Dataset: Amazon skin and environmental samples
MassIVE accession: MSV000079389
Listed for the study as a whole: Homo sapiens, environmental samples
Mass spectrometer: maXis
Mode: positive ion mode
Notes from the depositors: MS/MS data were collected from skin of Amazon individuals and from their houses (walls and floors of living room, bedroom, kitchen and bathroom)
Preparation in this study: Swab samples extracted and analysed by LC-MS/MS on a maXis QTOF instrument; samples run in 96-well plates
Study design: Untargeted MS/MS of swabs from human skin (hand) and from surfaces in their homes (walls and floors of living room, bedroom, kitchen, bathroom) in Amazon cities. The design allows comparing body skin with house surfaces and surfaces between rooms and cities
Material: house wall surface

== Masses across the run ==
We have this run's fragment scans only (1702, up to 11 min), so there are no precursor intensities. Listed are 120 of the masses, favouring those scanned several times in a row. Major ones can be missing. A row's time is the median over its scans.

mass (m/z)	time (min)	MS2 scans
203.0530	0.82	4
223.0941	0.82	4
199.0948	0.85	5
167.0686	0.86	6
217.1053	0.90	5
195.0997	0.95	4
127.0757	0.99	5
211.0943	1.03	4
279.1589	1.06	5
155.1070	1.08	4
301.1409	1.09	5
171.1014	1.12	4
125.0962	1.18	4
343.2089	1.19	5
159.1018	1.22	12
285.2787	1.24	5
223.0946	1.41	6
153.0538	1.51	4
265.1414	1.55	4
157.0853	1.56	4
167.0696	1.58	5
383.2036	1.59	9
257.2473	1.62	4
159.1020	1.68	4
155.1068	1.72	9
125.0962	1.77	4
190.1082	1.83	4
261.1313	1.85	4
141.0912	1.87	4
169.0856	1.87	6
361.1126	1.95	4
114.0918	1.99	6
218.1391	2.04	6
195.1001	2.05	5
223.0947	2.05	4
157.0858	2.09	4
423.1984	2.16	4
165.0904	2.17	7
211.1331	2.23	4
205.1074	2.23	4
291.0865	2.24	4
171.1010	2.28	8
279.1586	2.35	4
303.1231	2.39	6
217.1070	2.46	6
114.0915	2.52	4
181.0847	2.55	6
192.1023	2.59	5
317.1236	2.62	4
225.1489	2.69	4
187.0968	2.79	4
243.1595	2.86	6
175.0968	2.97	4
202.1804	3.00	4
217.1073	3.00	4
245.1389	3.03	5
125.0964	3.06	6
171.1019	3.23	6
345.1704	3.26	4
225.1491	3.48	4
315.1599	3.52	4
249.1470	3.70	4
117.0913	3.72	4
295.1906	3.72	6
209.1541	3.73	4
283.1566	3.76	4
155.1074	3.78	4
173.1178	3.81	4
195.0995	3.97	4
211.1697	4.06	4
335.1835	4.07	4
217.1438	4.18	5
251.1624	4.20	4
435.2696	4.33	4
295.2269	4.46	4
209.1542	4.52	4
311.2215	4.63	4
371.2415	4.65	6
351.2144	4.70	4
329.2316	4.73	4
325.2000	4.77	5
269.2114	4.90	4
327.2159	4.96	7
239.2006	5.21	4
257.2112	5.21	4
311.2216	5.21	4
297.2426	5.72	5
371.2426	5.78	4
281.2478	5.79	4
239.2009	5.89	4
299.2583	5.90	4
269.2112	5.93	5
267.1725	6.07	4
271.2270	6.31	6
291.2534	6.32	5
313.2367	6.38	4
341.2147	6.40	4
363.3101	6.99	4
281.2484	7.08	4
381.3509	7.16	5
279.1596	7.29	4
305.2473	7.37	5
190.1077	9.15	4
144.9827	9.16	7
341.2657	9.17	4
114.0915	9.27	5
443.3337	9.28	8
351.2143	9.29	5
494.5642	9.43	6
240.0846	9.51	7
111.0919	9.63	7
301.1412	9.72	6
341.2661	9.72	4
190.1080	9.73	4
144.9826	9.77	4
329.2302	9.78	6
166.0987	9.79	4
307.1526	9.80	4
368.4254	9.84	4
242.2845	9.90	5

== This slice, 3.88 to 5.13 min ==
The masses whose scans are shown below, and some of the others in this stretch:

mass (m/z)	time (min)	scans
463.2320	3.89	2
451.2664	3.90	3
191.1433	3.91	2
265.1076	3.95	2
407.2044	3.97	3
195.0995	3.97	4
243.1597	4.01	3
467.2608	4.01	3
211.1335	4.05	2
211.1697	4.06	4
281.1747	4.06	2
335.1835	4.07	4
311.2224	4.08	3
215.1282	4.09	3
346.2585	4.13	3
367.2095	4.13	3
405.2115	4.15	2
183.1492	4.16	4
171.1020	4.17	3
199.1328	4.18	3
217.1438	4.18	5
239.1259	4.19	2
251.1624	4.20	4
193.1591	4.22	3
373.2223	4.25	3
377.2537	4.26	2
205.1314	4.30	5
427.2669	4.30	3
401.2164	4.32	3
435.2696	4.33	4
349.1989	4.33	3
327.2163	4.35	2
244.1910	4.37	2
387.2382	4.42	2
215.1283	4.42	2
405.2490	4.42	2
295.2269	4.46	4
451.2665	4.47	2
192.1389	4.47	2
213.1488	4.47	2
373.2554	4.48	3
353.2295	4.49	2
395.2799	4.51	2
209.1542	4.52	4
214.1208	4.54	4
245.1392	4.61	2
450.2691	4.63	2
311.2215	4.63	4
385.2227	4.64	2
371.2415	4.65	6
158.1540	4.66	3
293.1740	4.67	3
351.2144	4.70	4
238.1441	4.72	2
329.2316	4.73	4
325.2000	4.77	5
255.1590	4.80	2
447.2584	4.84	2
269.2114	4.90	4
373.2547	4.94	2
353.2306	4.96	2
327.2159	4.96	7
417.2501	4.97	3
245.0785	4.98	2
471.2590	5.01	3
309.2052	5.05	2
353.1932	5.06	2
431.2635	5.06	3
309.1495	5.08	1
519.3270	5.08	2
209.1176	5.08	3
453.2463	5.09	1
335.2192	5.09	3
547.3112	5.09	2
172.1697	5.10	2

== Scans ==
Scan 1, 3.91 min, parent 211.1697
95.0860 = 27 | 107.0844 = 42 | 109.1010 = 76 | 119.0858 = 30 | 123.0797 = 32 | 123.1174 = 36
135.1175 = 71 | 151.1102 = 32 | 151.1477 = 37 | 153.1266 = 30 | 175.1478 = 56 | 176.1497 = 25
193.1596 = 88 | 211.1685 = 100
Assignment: Composition C13H23O2+; not identified further.
Peak assignments: 95.0860 C7H11+ (loss of C6H12O2) | 109.1010 C8H13+ (loss of C5H10O2) | 123.0797 C8H11O+ (loss of C5H12O) | 123.1174 C9H15+ (loss of C4H8O2) | 135.1175 C10H15+ (loss of C3H8O2) | 151.1477 C11H19+ (loss of C2H4O2) | 153.1266 C10H17O+ (loss of C3H6O) | 175.1478 C13H19+ (loss of 2 H2O) | 193.1596 C13H21O+ (loss of H2O) | 211.1685 C13H23O2+ precursor

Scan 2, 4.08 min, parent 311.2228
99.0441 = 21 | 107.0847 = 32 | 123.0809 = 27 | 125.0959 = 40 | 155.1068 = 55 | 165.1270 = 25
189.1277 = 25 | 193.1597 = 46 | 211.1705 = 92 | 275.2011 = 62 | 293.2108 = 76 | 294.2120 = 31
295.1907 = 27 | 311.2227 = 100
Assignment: Composition C18H31O4+; not identified further.
Peak assignments: 99.0441 C5H7O2+ | 107.0847 C8H11+ | 123.0809 C8H11O+ (loss of C10H20O3) | 125.0959 C8H13O+ (loss of C10H18O3) | 155.1068 C9H15O2+ (loss of C9H16O2) | 165.1270 C11H17O+ (loss of C7H14O3) | 193.1597 C13H21O+ (loss of C5H10O3) | 211.1705 C13H23O2+ (loss of C5H8O2) | 275.2011 C18H27O2+ (loss of 2 H2O) | 293.2108 C18H29O3+ (loss of H2O) | 295.1907 C17H27O4+ (loss of CH4) | 311.2227 C18H31O4+ precursor

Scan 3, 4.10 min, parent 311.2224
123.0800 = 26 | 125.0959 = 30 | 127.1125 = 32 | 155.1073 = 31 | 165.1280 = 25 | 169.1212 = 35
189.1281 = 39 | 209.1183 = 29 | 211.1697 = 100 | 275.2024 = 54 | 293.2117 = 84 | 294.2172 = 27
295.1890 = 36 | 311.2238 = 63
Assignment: Composition C18H31O4+; not identified further.
Peak assignments: 123.0800 C8H11O+ (loss of C10H20O3) | 125.0959 C8H13O+ (loss of C10H18O3) | 127.1125 C8H15O+ (loss of C10H16O3) | 155.1073 C9H15O2+ (loss of C9H16O2) | 165.1280 C11H17O+ (loss of C7H14O3) | 209.1183 C12H17O3+ (loss of C6H14O) | 211.1697 C13H23O2+ (loss of C5H8O2) | 275.2024 C18H27O2+ (loss of 2 H2O) | 293.2117 C18H29O3+ (loss of H2O) | 295.1890 C17H27O4+ (loss of CH4) | 311.2238 C18H31O4+ precursor

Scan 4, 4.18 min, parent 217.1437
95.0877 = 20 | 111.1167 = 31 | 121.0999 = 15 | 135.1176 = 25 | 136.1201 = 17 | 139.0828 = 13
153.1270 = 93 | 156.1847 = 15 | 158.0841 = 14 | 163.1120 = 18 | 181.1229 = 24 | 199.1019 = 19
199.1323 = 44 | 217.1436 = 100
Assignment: Composition C11H21O4+; not identified further.
Peak assignments: 111.1167 C8H15+ (loss of C3H6O4) | 135.1176 C10H15+ | 153.1270 C10H17O+ (loss of CH2O2 + H2O) | 163.1120 C11H15O+ (loss of 3 H2O) | 181.1229 C11H17O2+ (loss of 2 H2O) | 199.1323 C11H19O3+ (loss of H2O) | 217.1436 C11H21O4+ precursor

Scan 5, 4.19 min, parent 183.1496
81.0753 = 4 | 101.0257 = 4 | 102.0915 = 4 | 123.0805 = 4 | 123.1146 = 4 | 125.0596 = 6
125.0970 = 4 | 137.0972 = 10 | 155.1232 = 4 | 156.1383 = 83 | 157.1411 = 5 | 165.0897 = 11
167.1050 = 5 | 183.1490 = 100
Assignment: Likely formula C10H18N2O ([M+H]+, ion C10H19N2O+).
Peak assignments: 102.0915 C5H12NO+ (loss of C5H7N) | 123.0805 C8H11O+ (loss of C2H8N2) | 125.0970 C8H13O+ (loss of C2H6N2) | 156.1383 C9H18NO+ (loss of HCN) | 183.1490 C10H19N2O+ precursor

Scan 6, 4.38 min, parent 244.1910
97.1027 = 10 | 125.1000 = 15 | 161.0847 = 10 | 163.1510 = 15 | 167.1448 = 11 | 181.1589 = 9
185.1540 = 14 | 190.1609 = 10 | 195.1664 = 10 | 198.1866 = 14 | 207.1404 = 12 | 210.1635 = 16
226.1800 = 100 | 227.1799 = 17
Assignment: Likely formula C13H25NO3 ([M+H]+, ion C13H26NO3+).
Peak assignments: 181.1589 C12H21O+ (loss of CH5NO2) | 185.1540 C11H21O2+ (loss of C2H5NO) | 198.1866 C12H24NO+ (loss of CH2O2) | 226.1800 C13H24NO2+ (loss of H2O)
Candidates for C13H25NO3 [M+H]+, with the chance of each: N-Undecanoylglycine, CCCCCCCCCCC(=O)NCC(=O)O (0.31) | something else (0.69)

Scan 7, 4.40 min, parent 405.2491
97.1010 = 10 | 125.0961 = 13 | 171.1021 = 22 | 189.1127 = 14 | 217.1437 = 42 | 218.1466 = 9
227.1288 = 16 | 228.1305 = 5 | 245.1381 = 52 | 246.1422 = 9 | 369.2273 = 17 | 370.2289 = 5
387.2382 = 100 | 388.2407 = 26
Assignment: Ion formula probably C20H37O8+.
Peak assignments: 97.1010 C7H13+ | 125.0961 C8H13O+ | 171.1021 C9H15O3+ | 189.1127 C9H17O4+ | 217.1437 C11H21O4+ (loss of C9H16O4) | 227.1288 C12H19O4+ (loss of C8H18O4) | 245.1381 C12H21O5+ (loss of C8H16O3) | 369.2273 C20H33O6+ (loss of 2 H2O) | 387.2382 C20H35O7+ (loss of H2O)

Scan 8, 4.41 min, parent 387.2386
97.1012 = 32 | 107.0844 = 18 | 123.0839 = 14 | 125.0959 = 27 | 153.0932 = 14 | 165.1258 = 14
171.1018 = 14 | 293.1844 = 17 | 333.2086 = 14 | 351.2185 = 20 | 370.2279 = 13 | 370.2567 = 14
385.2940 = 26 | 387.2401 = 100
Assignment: Ion formula probably C20H35O7+.

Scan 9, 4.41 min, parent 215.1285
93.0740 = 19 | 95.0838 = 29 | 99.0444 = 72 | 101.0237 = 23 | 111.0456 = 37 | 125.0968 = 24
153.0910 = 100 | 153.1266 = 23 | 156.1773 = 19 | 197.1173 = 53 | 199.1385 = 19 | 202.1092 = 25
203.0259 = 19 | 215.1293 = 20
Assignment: Composition C11H19O4+; not identified further. Much of the strong signal is not assigned to this ion.

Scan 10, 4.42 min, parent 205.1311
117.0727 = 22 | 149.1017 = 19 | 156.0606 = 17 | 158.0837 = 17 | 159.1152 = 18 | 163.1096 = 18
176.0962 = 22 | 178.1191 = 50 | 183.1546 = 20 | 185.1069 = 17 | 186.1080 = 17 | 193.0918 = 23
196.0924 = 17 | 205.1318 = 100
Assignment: Ion formula probably C10H18N2NaO+. Another ion of the same compound would help confirm this. Much of the strong signal is not assigned to this ion.

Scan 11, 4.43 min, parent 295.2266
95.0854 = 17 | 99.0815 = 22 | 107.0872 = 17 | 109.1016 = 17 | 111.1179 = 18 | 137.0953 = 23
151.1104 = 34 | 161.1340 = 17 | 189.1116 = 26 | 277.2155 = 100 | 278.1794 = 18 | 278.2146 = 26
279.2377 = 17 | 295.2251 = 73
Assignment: Composition C18H31O3+; not identified further.

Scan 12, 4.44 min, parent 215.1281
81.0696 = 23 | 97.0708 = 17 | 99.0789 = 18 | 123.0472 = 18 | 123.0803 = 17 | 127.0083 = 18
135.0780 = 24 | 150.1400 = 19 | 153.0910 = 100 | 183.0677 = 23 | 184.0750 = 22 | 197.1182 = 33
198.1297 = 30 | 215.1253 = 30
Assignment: Ion formula probably C11H19O4+. Much of the strong signal is not assigned to this ion.

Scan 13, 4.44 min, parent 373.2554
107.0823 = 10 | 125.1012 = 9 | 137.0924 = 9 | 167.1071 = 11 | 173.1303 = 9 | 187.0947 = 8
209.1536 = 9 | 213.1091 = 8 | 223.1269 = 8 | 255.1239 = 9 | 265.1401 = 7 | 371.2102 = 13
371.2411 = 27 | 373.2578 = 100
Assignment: No confident formula. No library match.

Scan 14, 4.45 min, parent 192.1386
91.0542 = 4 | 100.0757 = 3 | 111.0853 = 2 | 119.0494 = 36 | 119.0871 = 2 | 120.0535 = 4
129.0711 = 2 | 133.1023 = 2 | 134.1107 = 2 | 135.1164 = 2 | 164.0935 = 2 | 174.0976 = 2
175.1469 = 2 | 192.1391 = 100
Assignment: Composition C12H18NO+; not identified further. Class: Benzene and substituted derivatives.
Peak assignments: 91.0542 C7H7+ (loss of C5H11NO) | 100.0757 C5H10NO+ (loss of C7H8) | 119.0494 C8H7O+ (loss of C4H11N) | 135.1164 C10H15+ (loss of C2H3NO) | 192.1391 C12H18NO+ precursor

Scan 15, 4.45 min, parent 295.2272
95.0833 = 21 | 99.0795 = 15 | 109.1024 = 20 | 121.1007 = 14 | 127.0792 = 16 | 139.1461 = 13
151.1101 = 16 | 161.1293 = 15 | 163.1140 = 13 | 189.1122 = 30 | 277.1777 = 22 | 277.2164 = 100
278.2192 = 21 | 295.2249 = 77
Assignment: Composition C18H31O3+; not identified further.

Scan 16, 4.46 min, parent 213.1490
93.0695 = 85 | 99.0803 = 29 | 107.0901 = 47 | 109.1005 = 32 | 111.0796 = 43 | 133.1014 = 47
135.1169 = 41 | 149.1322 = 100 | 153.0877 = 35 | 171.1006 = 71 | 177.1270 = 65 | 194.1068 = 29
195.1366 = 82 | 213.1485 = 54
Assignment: Likely formula C12H20O3 ([M+H]+, ion C12H21O3+).
Peak assignments: 93.0695 C7H9+ (loss of C5H12O3) | 99.0803 C6H11O+ (loss of C6H10O2) | 109.1005 C8H13+ (loss of C4H8O3) | 111.0796 C7H11O+ (loss of C5H10O2) | 133.1014 C10H13+ | 135.1169 C10H15+ (loss of C2H6O3) | 149.1322 C11H17+ (loss of CH2O2 + H2O) | 171.1006 C9H15O3+ (loss of C3H6) | 177.1270 C12H17O+ (loss of 2 H2O) | 213.1485 C12H21O3+ precursor
Candidates for C12H20O3 [M+H]+, with the chance of each: Dihydrojasmonic Acid, CCCCCC1C(=O)CCC1CC(=O)O (0.15) | 5-hydroxy-12-methyl-1-oxacyclododec-3-en-2-one, CC1CCCCCCC(O)C=CC(=O)O1 (0.03) | something else (0.82)

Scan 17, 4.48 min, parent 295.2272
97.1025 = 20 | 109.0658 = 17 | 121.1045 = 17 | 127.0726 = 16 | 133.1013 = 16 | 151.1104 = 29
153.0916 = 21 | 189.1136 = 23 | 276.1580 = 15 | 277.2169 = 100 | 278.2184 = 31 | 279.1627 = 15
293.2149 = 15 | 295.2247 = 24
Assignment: Composition C18H31O3+; not identified further.

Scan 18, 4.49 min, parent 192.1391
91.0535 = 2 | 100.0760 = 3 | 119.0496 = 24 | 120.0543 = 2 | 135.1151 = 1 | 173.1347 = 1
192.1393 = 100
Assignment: Tentatively DEET, CCN(CC)C(=O)c1cccc(C)c1 or a related isomer (C12H17NO, [M+H]+). This scan alone may not settle the call.
Peak assignments: 91.0535 C7H7+ (loss of C5H11NO) | 100.0760 C5H10NO+ (loss of C7H8) | 119.0496 C8H7O+ (loss of C4H11N) | 192.1393 C12H18NO+ precursor
Candidates for C12H17NO [M+H]+, with the chance of each: DEET, CCN(CC)C(=O)c1cccc(C)c1 (0.46) | N,N-diethyl-4-methylbenzamide, CCN(CC)C(=O)c1ccc(C)cc1 (0.13) | N,N-diethyl-2-methylbenzamide, CCN(CC)C(=O)c1ccccc1C (0.04) | something else (0.37)

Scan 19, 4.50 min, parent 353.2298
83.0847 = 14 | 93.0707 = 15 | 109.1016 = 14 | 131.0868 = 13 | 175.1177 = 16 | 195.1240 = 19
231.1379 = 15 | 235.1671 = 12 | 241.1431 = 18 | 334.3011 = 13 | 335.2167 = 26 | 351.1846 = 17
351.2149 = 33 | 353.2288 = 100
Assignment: Small ions: 109.1016 C8H13+, 93.0707 C7H9+, 83.0847 C6H11+. Candidate ion formulas, none certain: C15H33N2O7+ 0.11. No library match.

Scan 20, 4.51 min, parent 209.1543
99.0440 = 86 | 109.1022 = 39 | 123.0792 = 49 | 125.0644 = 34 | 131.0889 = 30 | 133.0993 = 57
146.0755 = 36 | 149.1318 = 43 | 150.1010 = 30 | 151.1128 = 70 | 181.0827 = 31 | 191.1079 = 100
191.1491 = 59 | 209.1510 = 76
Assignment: Precursor loses C2H4O2 to 149.1318. Small ions: 151.1128 C10H15O+, 149.1318 C11H17+, 109.1022 C8H13+. No confident formula. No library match.

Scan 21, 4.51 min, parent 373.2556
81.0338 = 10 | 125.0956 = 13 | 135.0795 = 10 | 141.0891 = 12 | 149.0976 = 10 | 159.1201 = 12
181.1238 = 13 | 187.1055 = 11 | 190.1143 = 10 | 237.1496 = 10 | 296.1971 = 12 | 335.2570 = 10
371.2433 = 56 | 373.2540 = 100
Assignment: Small ions: 81.0338 C5H5O+. No confident formula. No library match.

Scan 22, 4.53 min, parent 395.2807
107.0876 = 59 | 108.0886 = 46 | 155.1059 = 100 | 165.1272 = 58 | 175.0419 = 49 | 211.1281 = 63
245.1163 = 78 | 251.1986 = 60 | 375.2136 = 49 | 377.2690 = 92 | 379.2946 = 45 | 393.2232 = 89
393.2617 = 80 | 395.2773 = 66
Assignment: Ion formula probably C23H39O5+. Much of the strong signal is not assigned to this ion.

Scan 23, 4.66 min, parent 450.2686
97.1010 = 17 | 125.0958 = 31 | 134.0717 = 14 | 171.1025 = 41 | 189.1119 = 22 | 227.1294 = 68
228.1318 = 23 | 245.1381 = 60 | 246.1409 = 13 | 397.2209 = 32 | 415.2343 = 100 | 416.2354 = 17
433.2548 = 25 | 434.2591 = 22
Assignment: Composition C21H40NO9+; not identified further. Class: Glycerolipids.
Peak assignments: 97.1010 C7H13+ | 125.0958 C8H13O+ | 134.0717 C9H10O+• | 171.1025 C9H15O3+ | 189.1119 C9H17O4+ | 227.1294 C15H17NO+• | 245.1381 C12H21O5+ | 397.2209 C21H33O7+ (loss of 2 H2O + NH3) | 415.2343 C21H35O8+ (loss of H2O + NH3)

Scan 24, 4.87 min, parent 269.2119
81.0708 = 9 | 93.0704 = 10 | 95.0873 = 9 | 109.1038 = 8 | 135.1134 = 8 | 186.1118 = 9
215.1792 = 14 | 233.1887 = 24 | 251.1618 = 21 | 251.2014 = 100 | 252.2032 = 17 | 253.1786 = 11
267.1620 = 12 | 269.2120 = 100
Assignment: Composition C16H29O3+; not identified further.
Peak assignments: 81.0708 C6H9+ (loss of C10H20O3) | 93.0704 C7H9+ (loss of C9H20O3) | 215.1792 C16H23+ (loss of 3 H2O) | 233.1887 C16H25O+ (loss of 2 H2O) | 251.2014 C16H27O2+ (loss of H2O) | 253.1786 C15H25O3+ (loss of CH4) | 269.2120 C16H29O3+ precursor

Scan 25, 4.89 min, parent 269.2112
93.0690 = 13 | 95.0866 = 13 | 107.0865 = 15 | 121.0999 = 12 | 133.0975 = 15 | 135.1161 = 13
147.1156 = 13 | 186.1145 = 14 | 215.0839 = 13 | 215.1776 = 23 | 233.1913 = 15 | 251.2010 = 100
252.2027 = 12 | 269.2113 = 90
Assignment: Composition C16H29O3+; not identified further.
Peak assignments: 93.0690 C7H9+ (loss of C9H20O3) | 95.0866 C7H11+ (loss of C9H18O3) | 107.0865 C8H11+ (loss of C8H18O3) | 135.1161 C10H15+ (loss of C6H14O3) | 233.1913 C16H25O+ (loss of 2 H2O) | 251.2010 C16H27O2+ (loss of H2O) | 269.2113 C16H29O3+ precursor

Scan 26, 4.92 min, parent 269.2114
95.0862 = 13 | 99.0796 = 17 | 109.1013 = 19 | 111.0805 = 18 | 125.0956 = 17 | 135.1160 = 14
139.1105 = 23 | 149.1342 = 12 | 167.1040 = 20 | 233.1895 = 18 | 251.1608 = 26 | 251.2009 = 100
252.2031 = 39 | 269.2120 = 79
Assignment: Composition C16H29O3+; not identified further.
Peak assignments: 95.0862 C7H11+ (loss of C9H18O3) | 99.0796 C6H11O+ (loss of C10H18O2) | 109.1013 C8H13+ (loss of C8H16O3) | 111.0805 C7H11O+ (loss of C9H18O2) | 125.0956 C8H13O+ (loss of C8H16O2) | 135.1160 C10H15+ (loss of C6H14O3) | 233.1895 C16H25O+ (loss of 2 H2O) | 251.2009 C16H27O2+ (loss of H2O) | 269.2120 C16H29O3+ precursor

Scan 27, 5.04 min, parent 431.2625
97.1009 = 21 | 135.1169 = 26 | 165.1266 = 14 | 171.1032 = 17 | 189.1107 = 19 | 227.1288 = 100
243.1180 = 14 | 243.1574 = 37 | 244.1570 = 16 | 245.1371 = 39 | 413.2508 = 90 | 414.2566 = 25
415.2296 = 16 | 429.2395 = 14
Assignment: Precursor loses H2O to 413.2508. Small ions: 135.1169 C10H15+, 97.1009 C7H13+. No confident formula. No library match.

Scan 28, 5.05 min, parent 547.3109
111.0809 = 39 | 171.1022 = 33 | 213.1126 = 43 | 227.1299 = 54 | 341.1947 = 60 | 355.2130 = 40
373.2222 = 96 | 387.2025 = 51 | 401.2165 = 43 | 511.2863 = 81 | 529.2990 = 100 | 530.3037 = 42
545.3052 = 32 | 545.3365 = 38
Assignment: Ion formula probably C27H47O11+.
Peak assignments: 111.0809 C7H11O+ | 171.1022 C9H15O3+ | 213.1126 C11H17O4+ | 341.1947 C18H29O6+ | 355.2130 C19H31O6+ (loss of C8H16O5) | 373.2222 C19H33O7+ (loss of C8H14O4) | 387.2025 C19H31O8+ (loss of C8H16O3) | 401.2165 C20H33O8+ (loss of C7H14O3) | 529.2990 C27H45O10+ (loss of H2O)

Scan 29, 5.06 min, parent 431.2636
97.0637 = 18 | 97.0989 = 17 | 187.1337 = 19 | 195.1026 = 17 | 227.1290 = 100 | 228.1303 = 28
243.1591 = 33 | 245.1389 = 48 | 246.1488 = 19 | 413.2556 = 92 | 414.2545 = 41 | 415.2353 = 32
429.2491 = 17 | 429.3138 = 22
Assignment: Formula only (level 4): C22H38O8, [M+H]+.
Peak assignments: 187.1337 C10H19O3+ | 195.1026 C11H15O3+ | 227.1290 C12H19O4+ | 243.1591 C13H23O4+ (loss of C9H16O4) | 245.1389 C12H21O5+ (loss of C10H18O3) | 413.2556 C22H37O7+ (loss of H2O) | 415.2353 C21H35O8+ (loss of CH4)

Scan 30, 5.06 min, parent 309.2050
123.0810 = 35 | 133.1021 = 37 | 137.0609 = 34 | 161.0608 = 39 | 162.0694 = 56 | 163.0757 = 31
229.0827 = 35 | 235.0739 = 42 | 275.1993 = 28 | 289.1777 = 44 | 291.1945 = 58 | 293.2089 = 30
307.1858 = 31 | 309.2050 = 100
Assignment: Ion formula probably C18H29O4+. This scan alone may not settle the call.

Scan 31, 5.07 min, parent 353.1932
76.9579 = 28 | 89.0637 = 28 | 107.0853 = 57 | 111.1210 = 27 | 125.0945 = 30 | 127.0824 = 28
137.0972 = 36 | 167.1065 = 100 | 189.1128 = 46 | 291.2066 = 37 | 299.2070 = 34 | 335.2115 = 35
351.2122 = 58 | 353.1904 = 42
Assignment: Ion formula probably C17H30NaO6+. Another ion of the same compound would help confirm this.

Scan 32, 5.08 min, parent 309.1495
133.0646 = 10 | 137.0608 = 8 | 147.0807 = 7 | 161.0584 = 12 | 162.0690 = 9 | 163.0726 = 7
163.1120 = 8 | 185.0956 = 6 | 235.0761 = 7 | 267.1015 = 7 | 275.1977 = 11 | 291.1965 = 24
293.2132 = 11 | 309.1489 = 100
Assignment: Ion formula probably C20H21O3+. This scan alone may not settle the call.

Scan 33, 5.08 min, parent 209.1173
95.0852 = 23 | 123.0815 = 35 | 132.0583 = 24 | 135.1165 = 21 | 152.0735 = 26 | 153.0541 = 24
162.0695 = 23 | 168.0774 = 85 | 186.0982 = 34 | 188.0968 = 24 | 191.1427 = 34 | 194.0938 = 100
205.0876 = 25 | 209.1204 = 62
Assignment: Precursor loses C4H8 to 153.0541, C2H2O3 to 135.1165. Small ions: 135.1165 C10H15+, 123.0815 C8H11O+, 95.0852 C7H11+. Candidate ion formulas, none certain: C12H17O3+ 0.26. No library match.

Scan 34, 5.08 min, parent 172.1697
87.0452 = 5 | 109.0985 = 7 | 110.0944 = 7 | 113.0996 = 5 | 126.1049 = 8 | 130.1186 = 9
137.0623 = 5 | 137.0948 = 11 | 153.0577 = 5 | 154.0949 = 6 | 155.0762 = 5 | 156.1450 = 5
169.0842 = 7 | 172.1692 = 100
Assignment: Composition C10H22NO+; not identified further. This scan alone may not settle the call.

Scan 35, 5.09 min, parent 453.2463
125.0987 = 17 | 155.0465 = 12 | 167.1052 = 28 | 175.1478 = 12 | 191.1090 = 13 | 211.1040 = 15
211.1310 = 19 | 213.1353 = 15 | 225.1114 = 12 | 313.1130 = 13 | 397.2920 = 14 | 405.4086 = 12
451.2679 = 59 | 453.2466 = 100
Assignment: Appears at about the same time as scan 29, and the two masses fit one molecule, C22H38O8, as [M+H]+ there and [M+Na]+ here. Without that clue: No confident formula. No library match.

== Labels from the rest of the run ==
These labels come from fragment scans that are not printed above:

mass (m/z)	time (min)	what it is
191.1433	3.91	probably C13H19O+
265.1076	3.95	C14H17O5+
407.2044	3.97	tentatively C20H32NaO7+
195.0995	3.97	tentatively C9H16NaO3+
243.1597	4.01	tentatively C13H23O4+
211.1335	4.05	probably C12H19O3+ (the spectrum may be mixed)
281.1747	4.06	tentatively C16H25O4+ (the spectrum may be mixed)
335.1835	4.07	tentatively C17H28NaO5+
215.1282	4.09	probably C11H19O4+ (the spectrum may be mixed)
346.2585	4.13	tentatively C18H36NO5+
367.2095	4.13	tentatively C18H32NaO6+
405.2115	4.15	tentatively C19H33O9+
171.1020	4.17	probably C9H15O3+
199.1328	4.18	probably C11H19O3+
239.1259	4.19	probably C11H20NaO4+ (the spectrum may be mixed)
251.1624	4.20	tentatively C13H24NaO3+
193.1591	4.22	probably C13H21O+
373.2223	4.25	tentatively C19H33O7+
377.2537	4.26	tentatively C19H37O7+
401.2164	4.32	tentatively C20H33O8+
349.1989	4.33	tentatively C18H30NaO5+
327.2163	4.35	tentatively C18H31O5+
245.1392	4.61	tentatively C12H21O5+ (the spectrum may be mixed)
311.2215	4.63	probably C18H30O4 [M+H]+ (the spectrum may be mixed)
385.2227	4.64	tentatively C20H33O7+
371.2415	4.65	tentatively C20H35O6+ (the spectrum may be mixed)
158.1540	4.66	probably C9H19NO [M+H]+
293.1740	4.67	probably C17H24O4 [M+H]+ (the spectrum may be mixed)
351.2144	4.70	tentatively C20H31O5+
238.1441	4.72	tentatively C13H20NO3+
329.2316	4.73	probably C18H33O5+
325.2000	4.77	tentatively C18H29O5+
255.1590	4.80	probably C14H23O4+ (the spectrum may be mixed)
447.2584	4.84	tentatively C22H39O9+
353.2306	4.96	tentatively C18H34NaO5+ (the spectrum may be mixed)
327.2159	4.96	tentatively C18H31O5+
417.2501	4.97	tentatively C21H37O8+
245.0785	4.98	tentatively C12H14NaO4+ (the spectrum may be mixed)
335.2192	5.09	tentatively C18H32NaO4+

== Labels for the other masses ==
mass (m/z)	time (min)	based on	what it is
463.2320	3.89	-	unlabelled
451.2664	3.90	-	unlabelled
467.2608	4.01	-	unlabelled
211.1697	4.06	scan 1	C13H23O2+
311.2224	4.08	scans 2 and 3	C18H31O4+
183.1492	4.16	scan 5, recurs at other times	probably C10H18N2O [M+H]+ (perhaps background, or a peak's tail)
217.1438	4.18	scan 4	C11H21O4+
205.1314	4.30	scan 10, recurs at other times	tentatively C10H18N2NaO+ (the spectrum may be mixed) (perhaps background, or a peak's tail)
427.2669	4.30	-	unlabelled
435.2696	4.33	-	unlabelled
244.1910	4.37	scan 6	probably C13H25NO3 [M+H]+
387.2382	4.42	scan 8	tentatively C20H35O7+
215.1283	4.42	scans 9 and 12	probably C11H19O4+ (the spectrum may be mixed)
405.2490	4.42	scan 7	tentatively C20H37O8+
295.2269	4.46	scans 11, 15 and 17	probably C18H31O3+
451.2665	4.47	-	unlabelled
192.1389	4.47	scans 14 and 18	tentatively DEET or an isomer, C12H17NO [M+H]+
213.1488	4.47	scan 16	probably C12H20O3 [M+H]+
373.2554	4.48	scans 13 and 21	unlabelled
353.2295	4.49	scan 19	unlabelled
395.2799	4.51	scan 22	tentatively C23H39O5+ (the spectrum may be mixed)
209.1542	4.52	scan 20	unlabelled
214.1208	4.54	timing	probably [M+Na]+ of the molecule that gives 192.1389 (tentatively DEET or an isomer)
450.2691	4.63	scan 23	C21H40NO9+
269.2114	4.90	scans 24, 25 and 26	C16H29O3+
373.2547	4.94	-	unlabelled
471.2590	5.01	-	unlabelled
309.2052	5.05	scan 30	tentatively C18H29O4+
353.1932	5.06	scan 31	tentatively C17H30NaO6+
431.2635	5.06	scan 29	probably C22H38O8 [M+H]+
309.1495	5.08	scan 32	tentatively C20H21O3+
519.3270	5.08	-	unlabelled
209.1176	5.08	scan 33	unlabelled
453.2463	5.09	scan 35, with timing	probably [M+Na]+ of the molecule that gives 431.2635 (C22H38O8)
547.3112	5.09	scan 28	tentatively C27H47O11+
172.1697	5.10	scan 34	probably C10H22NO+

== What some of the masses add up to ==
- At 4.47 min, 2 masses probably come from one molecule, tentatively DEET or an isomer (C12H17NO): 192.1389 [M+H]+ and 214.1208 [M+Na]+.
- At 5.06 min, 2 masses probably come from one molecule, C22H38O8: 431.2635 [M+H]+ and 453.2463 [M+Na]+.